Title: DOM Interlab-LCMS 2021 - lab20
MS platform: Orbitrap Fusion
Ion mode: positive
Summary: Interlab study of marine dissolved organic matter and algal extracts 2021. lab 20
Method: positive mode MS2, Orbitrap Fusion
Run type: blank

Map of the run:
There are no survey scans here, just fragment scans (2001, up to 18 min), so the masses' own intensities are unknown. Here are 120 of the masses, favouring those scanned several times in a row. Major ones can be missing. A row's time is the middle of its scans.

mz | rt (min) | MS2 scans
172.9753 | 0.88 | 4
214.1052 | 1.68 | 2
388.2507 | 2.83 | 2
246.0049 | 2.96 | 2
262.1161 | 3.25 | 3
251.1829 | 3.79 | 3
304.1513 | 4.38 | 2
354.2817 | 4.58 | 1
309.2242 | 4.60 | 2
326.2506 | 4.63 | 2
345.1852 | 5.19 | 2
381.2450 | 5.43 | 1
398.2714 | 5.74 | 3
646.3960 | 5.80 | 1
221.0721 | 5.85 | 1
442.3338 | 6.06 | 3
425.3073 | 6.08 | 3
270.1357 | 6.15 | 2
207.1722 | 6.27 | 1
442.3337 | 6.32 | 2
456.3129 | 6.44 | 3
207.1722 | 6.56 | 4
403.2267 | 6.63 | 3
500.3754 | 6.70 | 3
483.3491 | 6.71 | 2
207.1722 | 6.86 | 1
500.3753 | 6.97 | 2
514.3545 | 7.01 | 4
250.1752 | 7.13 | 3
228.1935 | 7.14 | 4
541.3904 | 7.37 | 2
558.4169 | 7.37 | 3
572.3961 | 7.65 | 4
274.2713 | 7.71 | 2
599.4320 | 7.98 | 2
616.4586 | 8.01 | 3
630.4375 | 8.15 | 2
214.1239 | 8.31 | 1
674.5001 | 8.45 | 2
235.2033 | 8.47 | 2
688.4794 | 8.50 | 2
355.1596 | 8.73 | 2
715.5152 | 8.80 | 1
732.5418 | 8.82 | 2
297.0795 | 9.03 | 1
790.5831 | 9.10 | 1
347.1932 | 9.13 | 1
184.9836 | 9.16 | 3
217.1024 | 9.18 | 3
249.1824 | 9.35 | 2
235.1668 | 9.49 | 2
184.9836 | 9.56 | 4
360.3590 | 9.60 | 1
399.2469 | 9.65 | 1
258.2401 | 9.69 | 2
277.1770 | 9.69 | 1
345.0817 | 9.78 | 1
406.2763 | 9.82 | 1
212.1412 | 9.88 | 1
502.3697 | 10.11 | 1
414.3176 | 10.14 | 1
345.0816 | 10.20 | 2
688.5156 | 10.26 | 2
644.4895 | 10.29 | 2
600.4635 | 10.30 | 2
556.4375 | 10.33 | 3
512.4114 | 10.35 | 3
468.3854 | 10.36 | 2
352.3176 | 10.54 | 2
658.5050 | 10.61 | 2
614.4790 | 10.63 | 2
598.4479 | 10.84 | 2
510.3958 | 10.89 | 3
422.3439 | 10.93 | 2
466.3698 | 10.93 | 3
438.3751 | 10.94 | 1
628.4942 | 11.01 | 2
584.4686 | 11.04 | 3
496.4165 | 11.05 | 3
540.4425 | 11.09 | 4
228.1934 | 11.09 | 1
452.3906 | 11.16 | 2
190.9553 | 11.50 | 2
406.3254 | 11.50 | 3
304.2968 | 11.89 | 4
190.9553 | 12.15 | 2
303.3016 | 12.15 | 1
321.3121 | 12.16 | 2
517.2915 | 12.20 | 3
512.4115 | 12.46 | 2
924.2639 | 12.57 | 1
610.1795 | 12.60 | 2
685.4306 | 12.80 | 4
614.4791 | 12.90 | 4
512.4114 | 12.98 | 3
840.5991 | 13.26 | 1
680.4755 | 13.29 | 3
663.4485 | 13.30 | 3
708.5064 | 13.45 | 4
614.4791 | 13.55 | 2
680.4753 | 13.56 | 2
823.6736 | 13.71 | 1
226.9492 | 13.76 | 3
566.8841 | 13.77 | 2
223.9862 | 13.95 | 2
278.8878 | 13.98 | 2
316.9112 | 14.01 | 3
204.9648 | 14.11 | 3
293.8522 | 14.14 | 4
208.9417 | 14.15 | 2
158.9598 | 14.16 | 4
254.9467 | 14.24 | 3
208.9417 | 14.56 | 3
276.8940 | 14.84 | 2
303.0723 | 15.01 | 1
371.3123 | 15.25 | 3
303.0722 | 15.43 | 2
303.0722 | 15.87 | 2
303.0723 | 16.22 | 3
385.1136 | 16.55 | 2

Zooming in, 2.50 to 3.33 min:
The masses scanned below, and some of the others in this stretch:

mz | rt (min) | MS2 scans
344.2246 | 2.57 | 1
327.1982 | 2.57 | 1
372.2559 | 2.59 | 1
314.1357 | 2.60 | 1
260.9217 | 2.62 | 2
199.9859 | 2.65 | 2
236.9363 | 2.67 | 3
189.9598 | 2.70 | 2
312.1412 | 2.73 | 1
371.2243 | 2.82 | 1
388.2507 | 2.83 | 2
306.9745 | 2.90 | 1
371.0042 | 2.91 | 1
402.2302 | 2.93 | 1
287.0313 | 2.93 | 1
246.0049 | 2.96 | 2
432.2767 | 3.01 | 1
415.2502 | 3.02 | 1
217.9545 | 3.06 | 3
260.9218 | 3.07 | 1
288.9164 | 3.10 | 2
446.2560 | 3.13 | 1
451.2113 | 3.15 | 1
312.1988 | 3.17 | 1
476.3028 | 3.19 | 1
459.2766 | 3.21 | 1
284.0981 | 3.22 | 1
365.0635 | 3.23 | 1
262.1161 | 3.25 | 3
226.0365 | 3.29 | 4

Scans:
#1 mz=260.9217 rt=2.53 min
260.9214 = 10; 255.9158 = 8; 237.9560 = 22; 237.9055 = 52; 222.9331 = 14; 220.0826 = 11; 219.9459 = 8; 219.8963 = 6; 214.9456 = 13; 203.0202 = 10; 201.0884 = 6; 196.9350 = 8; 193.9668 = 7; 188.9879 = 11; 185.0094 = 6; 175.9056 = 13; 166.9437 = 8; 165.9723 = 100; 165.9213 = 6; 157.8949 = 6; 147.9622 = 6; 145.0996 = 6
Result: Reads as inorganic or metal-containing ion.

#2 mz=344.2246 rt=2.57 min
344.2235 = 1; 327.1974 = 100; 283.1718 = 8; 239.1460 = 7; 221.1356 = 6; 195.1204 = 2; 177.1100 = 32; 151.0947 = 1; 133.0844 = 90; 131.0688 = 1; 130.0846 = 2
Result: heptaethylene glycol, OCCOCCOCCOCCOCCOCCOCCO; C14H30O8, [M+NH4]+. No standard was run.
Candidates for C14H30O8 [M+NH4]+, with the chance of each: heptaethylene glycol, OCCOCCOCCOCCOCCOCCOCCO (99%); other (1%)
Peak assignments: 344.2235 C14H34NO8+ (precursor); 327.1974 C14H31O8+ (NH3 lost); 283.1718 C12H27O7+ (C2H7NO lost); 239.1460 C10H23O6+; 177.1100 C8H17O4+; 133.0844 C6H13O3+

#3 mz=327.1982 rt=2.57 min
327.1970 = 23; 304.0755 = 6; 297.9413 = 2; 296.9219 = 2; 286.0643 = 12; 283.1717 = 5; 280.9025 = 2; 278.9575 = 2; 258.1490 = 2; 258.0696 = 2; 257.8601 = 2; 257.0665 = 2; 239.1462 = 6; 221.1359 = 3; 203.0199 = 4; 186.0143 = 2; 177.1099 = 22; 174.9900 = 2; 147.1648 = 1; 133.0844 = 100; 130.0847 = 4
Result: Elutes with scan 2, and the two masses fit one molecule, C14H30O8, as [M+NH4]+ there and [M+H]+ here. Tentatively heptaethylene glycol, OCCOCCOCCOCCOCCOCCOCCO (C14H30O8, [M+H]+). This ion alone may not settle the call.
Peak assignments: 327.1970 C14H31O8+ (precursor); 283.1717 C12H27O7+ (C2H4O lost); 239.1462 C10H23O6+ (C4H8O2 lost); 177.1099 C8H17O4+; 133.0844 C6H13O3+

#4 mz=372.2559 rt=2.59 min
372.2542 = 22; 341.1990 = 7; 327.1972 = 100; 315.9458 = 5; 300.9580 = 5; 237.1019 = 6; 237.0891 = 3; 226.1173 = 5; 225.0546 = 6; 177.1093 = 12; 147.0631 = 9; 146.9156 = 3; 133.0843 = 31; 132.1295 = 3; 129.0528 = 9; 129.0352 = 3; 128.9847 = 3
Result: Neutral losses: C2H7N to 327.1972. By mass alone: 133.0843 C6H13O3+, 129.0528 C6H9O3+. Often a marker: 133.0843 (polyethylene glycol unit); isomers are possible.

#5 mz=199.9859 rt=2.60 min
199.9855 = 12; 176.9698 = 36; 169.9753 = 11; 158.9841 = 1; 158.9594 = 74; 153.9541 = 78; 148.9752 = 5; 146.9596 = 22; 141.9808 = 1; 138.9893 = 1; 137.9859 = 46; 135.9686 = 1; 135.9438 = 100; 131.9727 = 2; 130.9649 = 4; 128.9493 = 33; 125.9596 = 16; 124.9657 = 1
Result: Reads as inorganic or metal-containing ion.

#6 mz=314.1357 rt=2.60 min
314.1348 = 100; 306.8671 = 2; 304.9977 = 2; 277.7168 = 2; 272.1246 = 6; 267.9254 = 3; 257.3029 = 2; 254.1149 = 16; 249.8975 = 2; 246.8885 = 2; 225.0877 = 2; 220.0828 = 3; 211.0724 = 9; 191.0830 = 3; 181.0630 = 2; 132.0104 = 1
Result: C18H20NO4+; most likely C18H19NO4 as [M+H]+. No structure assigned.
Candidates for C18H19NO4 [M+H]+, with the chance of each: Acetylcaranine, CC(=O)OC1CC=C2CCN3Cc4cc5c(cc4C1C23)OCO5 (28%); CC(=O)OC1C=CC23CCN(Cc4cc5c(cc42)OCO5)C3C1 (4%); other (68%)
Peak assignments: 314.1348 C18H20NO4+ (precursor); 272.1246 C16H18NO3+ (C2H2O lost); 254.1149 C16H16NO2+ (C2H4O2 lost); 225.0877 C15H13O2+ (C3H7NO2 lost); 211.0724 C14H11O2+; 191.0830 C15H11+; 181.0630 C13H9O+

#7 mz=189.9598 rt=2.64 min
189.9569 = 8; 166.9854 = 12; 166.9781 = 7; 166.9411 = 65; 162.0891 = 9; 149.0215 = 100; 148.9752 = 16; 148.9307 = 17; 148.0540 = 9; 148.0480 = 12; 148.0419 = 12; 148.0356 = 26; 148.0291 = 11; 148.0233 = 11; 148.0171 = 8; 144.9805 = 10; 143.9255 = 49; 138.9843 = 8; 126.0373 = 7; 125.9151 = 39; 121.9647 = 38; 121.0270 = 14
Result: Reads as inorganic or metal-containing ion.

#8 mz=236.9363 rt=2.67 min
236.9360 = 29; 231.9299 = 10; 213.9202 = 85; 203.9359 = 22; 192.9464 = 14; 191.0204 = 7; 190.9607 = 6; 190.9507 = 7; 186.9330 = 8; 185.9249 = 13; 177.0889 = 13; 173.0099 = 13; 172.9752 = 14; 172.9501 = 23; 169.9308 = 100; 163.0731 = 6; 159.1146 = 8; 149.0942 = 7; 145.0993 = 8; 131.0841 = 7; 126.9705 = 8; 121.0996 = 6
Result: Reads as inorganic or metal-containing ion.

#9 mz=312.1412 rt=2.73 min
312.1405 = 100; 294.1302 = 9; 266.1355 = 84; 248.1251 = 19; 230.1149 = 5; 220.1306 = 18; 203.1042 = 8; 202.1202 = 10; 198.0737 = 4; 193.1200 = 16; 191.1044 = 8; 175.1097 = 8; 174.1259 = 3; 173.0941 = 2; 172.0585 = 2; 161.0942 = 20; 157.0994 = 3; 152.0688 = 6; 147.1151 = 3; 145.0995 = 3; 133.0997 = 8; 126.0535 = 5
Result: Neutral formula C15H21NO6 ([M+H]+); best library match 3-Pyrrolidineacetic acid, 2-carboxy-4-[(1Z,3E,5R)-5-carboxy-1-methyl-1,3-hexadien-1-yl]-, (2S,3S,4S)-, SMILES CC(=CC=CC(C)C(=O)O)C1CNC(C(=O)O)C1CC(=O)O.
Peak assignments: 312.1405 C15H22NO6+ (precursor); 294.1302 C15H20NO5+ (H2O lost); 266.1355 C14H20NO4+ (CH2O2 lost); 248.1251 C14H18NO3+ (CH2O2 + H2O lost); 230.1149 C14H16NO2+; 220.1306 C13H18NO2+ (C2H4O4 lost); 203.1042 C13H15O2+; 202.1202 C13H16NO+; 198.0737 C9H12NO4+; 193.1200 C12H17O2+; 191.1044 C12H15O2+; 175.1097 C12H15O+; 174.1259 C12H16N+; 173.0941 C12H13O+; 172.0585 C7H10NO4+; 161.0942 C11H13O+; 157.0994 C12H13+; 152.0688 C8H10NO2+; 147.1151 C11H15+; 145.0995 C11H13+; 133.0997 C10H13+; 126.0535 C6H8NO2+

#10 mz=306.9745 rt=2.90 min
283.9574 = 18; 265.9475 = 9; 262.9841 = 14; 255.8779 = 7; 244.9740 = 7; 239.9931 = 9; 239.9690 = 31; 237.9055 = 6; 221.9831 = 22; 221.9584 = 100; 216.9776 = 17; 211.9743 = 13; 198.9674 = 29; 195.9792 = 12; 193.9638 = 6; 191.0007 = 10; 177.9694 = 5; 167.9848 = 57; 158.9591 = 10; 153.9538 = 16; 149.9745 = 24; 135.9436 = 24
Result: Reads as inorganic or metal-containing ion.

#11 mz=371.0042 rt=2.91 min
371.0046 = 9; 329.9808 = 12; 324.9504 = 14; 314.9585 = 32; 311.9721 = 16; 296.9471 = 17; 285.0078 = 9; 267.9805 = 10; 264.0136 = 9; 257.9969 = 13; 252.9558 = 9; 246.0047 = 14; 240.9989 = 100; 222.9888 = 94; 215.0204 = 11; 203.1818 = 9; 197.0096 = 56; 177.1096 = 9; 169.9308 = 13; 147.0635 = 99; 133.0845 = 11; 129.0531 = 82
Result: By mass alone: 147.0635 C6H11O4+, 133.0845 C6H13O3+, 129.0531 C6H9O3+.

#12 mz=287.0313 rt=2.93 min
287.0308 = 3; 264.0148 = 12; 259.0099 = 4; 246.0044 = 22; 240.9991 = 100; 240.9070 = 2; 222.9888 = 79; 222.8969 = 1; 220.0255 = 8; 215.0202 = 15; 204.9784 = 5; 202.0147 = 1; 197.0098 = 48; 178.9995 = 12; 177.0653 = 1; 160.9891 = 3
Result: Reads as metal adduct ion.

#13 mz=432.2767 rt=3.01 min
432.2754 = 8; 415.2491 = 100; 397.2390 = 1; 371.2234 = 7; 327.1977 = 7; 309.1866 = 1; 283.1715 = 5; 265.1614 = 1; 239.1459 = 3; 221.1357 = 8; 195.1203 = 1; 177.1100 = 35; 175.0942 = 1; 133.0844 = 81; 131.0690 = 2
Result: Nonaethylene glycol, OCCOCCOCCOCCOCCOCCOCCOCCOCCO; C18H38O10, [M+NH4]+. No standard was run. Likely class: Organooxygen compounds.
Candidates for C18H38O10 [M+NH4]+, with the chance of each: Nonaethylene glycol, OCCOCCOCCOCCOCCOCCOCCOCCOCCO (91%); other (9%)
Peak assignments: 432.2754 C18H42NO10+ (precursor); 415.2491 C18H39O10+ (NH3 lost); 371.2234 C16H35O9+ (C2H7NO lost); 327.1977 C14H31O8+; 283.1715 C12H27O7+; 221.1357 C10H21O5+; 177.1100 C8H17O4+; 133.0844 C6H13O3+

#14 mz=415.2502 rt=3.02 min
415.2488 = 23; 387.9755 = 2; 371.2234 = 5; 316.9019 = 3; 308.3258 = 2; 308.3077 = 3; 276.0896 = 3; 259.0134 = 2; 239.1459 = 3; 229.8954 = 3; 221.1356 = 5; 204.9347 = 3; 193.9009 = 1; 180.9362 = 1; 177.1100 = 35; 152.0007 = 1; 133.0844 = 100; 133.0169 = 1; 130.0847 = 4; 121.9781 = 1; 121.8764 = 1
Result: Comes out with scan 13, and together they fit one molecule, C18H38O10, as [M+NH4]+ there and [M+H]+ here. Likely Nonaethylene glycol, OCCOCCOCCOCCOCCOCCOCCOCCOCCO (C18H38O10, [M+H]+).
Candidates for C18H38O10 [M+H]+, with the chance of each: Nonaethylene glycol, OCCOCCOCCOCCOCCOCCOCCOCCOCCO (77%); other (23%)
Peak assignments: 415.2488 C18H39O10+ (precursor); 371.2234 C16H35O9+ (C2H4O lost); 221.1356 C10H21O5+; 177.1100 C8H17O4+; 133.0844 C6H13O3+

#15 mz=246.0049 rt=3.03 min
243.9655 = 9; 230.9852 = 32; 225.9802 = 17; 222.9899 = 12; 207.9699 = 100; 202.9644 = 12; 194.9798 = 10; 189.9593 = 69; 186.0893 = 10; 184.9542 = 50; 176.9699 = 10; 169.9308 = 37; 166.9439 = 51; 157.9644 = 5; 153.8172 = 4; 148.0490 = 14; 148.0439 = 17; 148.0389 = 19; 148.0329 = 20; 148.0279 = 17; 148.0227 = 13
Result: Reads as inorganic or metal-containing ion.

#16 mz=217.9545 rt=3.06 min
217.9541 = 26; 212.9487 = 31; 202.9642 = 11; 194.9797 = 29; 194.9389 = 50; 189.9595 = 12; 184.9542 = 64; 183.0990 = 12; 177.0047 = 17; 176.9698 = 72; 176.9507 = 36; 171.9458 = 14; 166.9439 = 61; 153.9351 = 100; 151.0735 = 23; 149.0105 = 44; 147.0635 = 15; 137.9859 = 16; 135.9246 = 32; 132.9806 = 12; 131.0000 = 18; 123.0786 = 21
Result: Reads as inorganic or metal-containing ion.

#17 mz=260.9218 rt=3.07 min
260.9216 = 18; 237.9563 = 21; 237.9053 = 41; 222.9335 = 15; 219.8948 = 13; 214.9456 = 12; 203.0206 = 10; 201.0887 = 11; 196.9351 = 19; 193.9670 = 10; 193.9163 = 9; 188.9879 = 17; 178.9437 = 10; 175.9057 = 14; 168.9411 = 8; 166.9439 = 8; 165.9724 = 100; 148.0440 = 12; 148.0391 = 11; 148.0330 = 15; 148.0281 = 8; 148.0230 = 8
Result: Reads as inorganic or metal-containing ion.

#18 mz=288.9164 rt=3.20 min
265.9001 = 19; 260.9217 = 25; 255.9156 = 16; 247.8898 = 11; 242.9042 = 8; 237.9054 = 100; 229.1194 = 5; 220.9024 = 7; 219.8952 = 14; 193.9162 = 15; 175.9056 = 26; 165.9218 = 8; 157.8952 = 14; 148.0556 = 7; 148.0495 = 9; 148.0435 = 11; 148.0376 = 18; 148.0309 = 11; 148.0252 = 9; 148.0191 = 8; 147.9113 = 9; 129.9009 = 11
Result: Reads as inorganic or metal-containing ion.

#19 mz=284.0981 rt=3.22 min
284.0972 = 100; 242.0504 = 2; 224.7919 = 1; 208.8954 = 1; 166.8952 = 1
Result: Ion formula C13H15N3NaO3+; adduct and structure open. This ion alone may not settle the call.

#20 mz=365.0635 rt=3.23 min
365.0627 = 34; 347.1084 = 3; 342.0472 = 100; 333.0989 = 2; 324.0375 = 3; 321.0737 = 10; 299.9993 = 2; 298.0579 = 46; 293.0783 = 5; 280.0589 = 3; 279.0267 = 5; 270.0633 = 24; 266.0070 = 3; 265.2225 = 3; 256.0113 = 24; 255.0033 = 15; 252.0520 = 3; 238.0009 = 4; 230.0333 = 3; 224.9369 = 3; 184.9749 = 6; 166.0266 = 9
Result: Likely iron adduct ion: FeC14H19N3O5+.

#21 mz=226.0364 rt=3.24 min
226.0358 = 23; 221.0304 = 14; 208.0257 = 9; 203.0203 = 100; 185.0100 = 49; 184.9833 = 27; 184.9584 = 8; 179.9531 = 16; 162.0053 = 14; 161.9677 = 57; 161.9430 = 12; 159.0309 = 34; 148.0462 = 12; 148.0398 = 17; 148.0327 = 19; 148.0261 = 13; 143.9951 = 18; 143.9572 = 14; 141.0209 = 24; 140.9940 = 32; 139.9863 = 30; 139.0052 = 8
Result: Reads as metal adduct ion.

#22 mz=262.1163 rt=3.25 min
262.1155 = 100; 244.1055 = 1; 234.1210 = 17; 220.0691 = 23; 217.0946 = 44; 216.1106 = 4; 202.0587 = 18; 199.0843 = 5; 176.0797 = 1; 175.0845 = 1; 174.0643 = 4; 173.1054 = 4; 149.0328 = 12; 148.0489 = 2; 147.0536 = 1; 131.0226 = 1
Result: [M+H]+, C13H15N3O3, CC(C)C1(C)N=C(c2ncccc2C(=O)O)NC1=O, Imazapyr [level 2].
Peak assignments: 262.1155 C13H16N3O3+ (precursor); 244.1055 C13H14N3O2+ (H2O lost); 234.1210 C12H16N3O2+ (CO lost); 220.0691 C10H10N3O3+ (C3H6 lost); 217.0946 C12H13N2O2+ (CH3NO lost); 216.1106 C12H14N3O+ (CH2O2 lost); 202.0587 C10H8N3O2+ (C3H8O lost); 199.0843 C12H11N2O+ (CH5NO2 lost); 174.0643 C9H8N3O+ (C4H8O2 lost); 173.1054 C11H13N2+ (C2H3NO3 lost); 149.0328 C7H5N2O2+; 147.0536 C8H7N2O+

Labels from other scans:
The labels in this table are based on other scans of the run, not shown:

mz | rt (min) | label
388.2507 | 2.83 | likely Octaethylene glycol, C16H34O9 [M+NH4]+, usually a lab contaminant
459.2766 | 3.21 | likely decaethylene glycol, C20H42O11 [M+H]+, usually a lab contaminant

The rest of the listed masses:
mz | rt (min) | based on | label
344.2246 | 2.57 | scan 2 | heptaethylene glycol, C14H30O8 [M+NH4]+, usually a lab contaminant
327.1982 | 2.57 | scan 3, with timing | probably [M+H]+ of the molecule that gives 344.2246 (heptaethylene glycol), usually a lab contaminant
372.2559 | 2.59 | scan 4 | no label
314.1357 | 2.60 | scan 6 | probably C18H19NO4 [M+H]+
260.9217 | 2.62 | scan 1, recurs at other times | probably an inorganic or metal-containing ion (perhaps background, or a peak's tail)
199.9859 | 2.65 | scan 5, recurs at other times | probably an inorganic or metal-containing ion (perhaps background, or a peak's tail)
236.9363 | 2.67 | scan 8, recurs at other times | probably an inorganic or metal-containing ion (perhaps background, or a peak's tail)
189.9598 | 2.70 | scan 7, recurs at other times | probably an inorganic or metal-containing ion (perhaps background, or a peak's tail)
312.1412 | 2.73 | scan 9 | putatively 3-Pyrrolidineacetic acid, 2-carboxy-4-[(1Z,3E,5R)-5-carboxy-1-methyl-1,3-hexadien-1-yl]-, (2S,3S,4S)-, C15H21NO6 [M+H]+
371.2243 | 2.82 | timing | probably [M+H]+ of the molecule that gives 388.2507 (likely Octaethylene glycol), usually a lab contaminant
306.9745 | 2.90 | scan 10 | probably an inorganic or metal-containing ion
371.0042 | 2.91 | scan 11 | no label
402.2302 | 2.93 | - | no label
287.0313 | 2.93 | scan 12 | probably a metal adduct ion
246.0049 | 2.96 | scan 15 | probably an inorganic or metal-containing ion
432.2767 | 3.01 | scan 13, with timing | probably [M+NH4]+ of the molecule that gives 415.2502 (likely Nonaethylene glycol), usually a lab contaminant
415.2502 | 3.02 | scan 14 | likely Nonaethylene glycol, C18H38O10 [M+H]+, usually a lab contaminant
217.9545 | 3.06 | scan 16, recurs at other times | probably an inorganic or metal-containing ion (perhaps background, or a peak's tail)
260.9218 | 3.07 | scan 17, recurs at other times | probably an inorganic or metal-containing ion (perhaps background, or a peak's tail)
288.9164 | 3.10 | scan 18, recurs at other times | probably an inorganic or metal-containing ion (perhaps background, or a peak's tail)
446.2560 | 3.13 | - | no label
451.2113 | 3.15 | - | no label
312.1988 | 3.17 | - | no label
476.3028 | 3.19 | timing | probably [M+NH4]+ of the molecule that gives 459.2766 (likely decaethylene glycol), usually a lab contaminant
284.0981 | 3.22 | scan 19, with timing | probably [M+Na]+ of the molecule that gives 262.1161 (putatively Imazapyr)
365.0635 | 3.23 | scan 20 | probably an iron adduct ion
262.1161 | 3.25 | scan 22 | putatively Imazapyr, C13H15N3O3 [M+H]+
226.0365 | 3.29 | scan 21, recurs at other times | probably a metal adduct ion (perhaps background, or a peak's tail)

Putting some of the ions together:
- At 2.57 min, 2 masses probably come from one molecule, heptaethylene glycol (C14H30O8), usually a lab contaminant: 344.2246 [M+NH4]+ and 327.1982 [M+H]+.
- At 2.83 min, 2 masses probably come from one molecule, likely Octaethylene glycol (C16H34O9), usually a lab contaminant: 388.2507 [M+NH4]+ and 371.2243 [M+H]+.
- At 3.02 min, 2 masses probably come from one molecule, likely Nonaethylene glycol (C18H38O10), usually a lab contaminant: 415.2502 [M+H]+ and 432.2767 [M+NH4]+.
- At 3.21 min, 2 masses probably come from one molecule, likely decaethylene glycol (C20H42O11), usually a lab contaminant: 459.2766 [M+H]+ and 476.3028 [M+NH4]+.
- At 3.25 min, 2 masses probably come from one molecule, putatively Imazapyr (C13H15N3O3): 262.1161 [M+H]+ and 284.0981 [M+Na]+.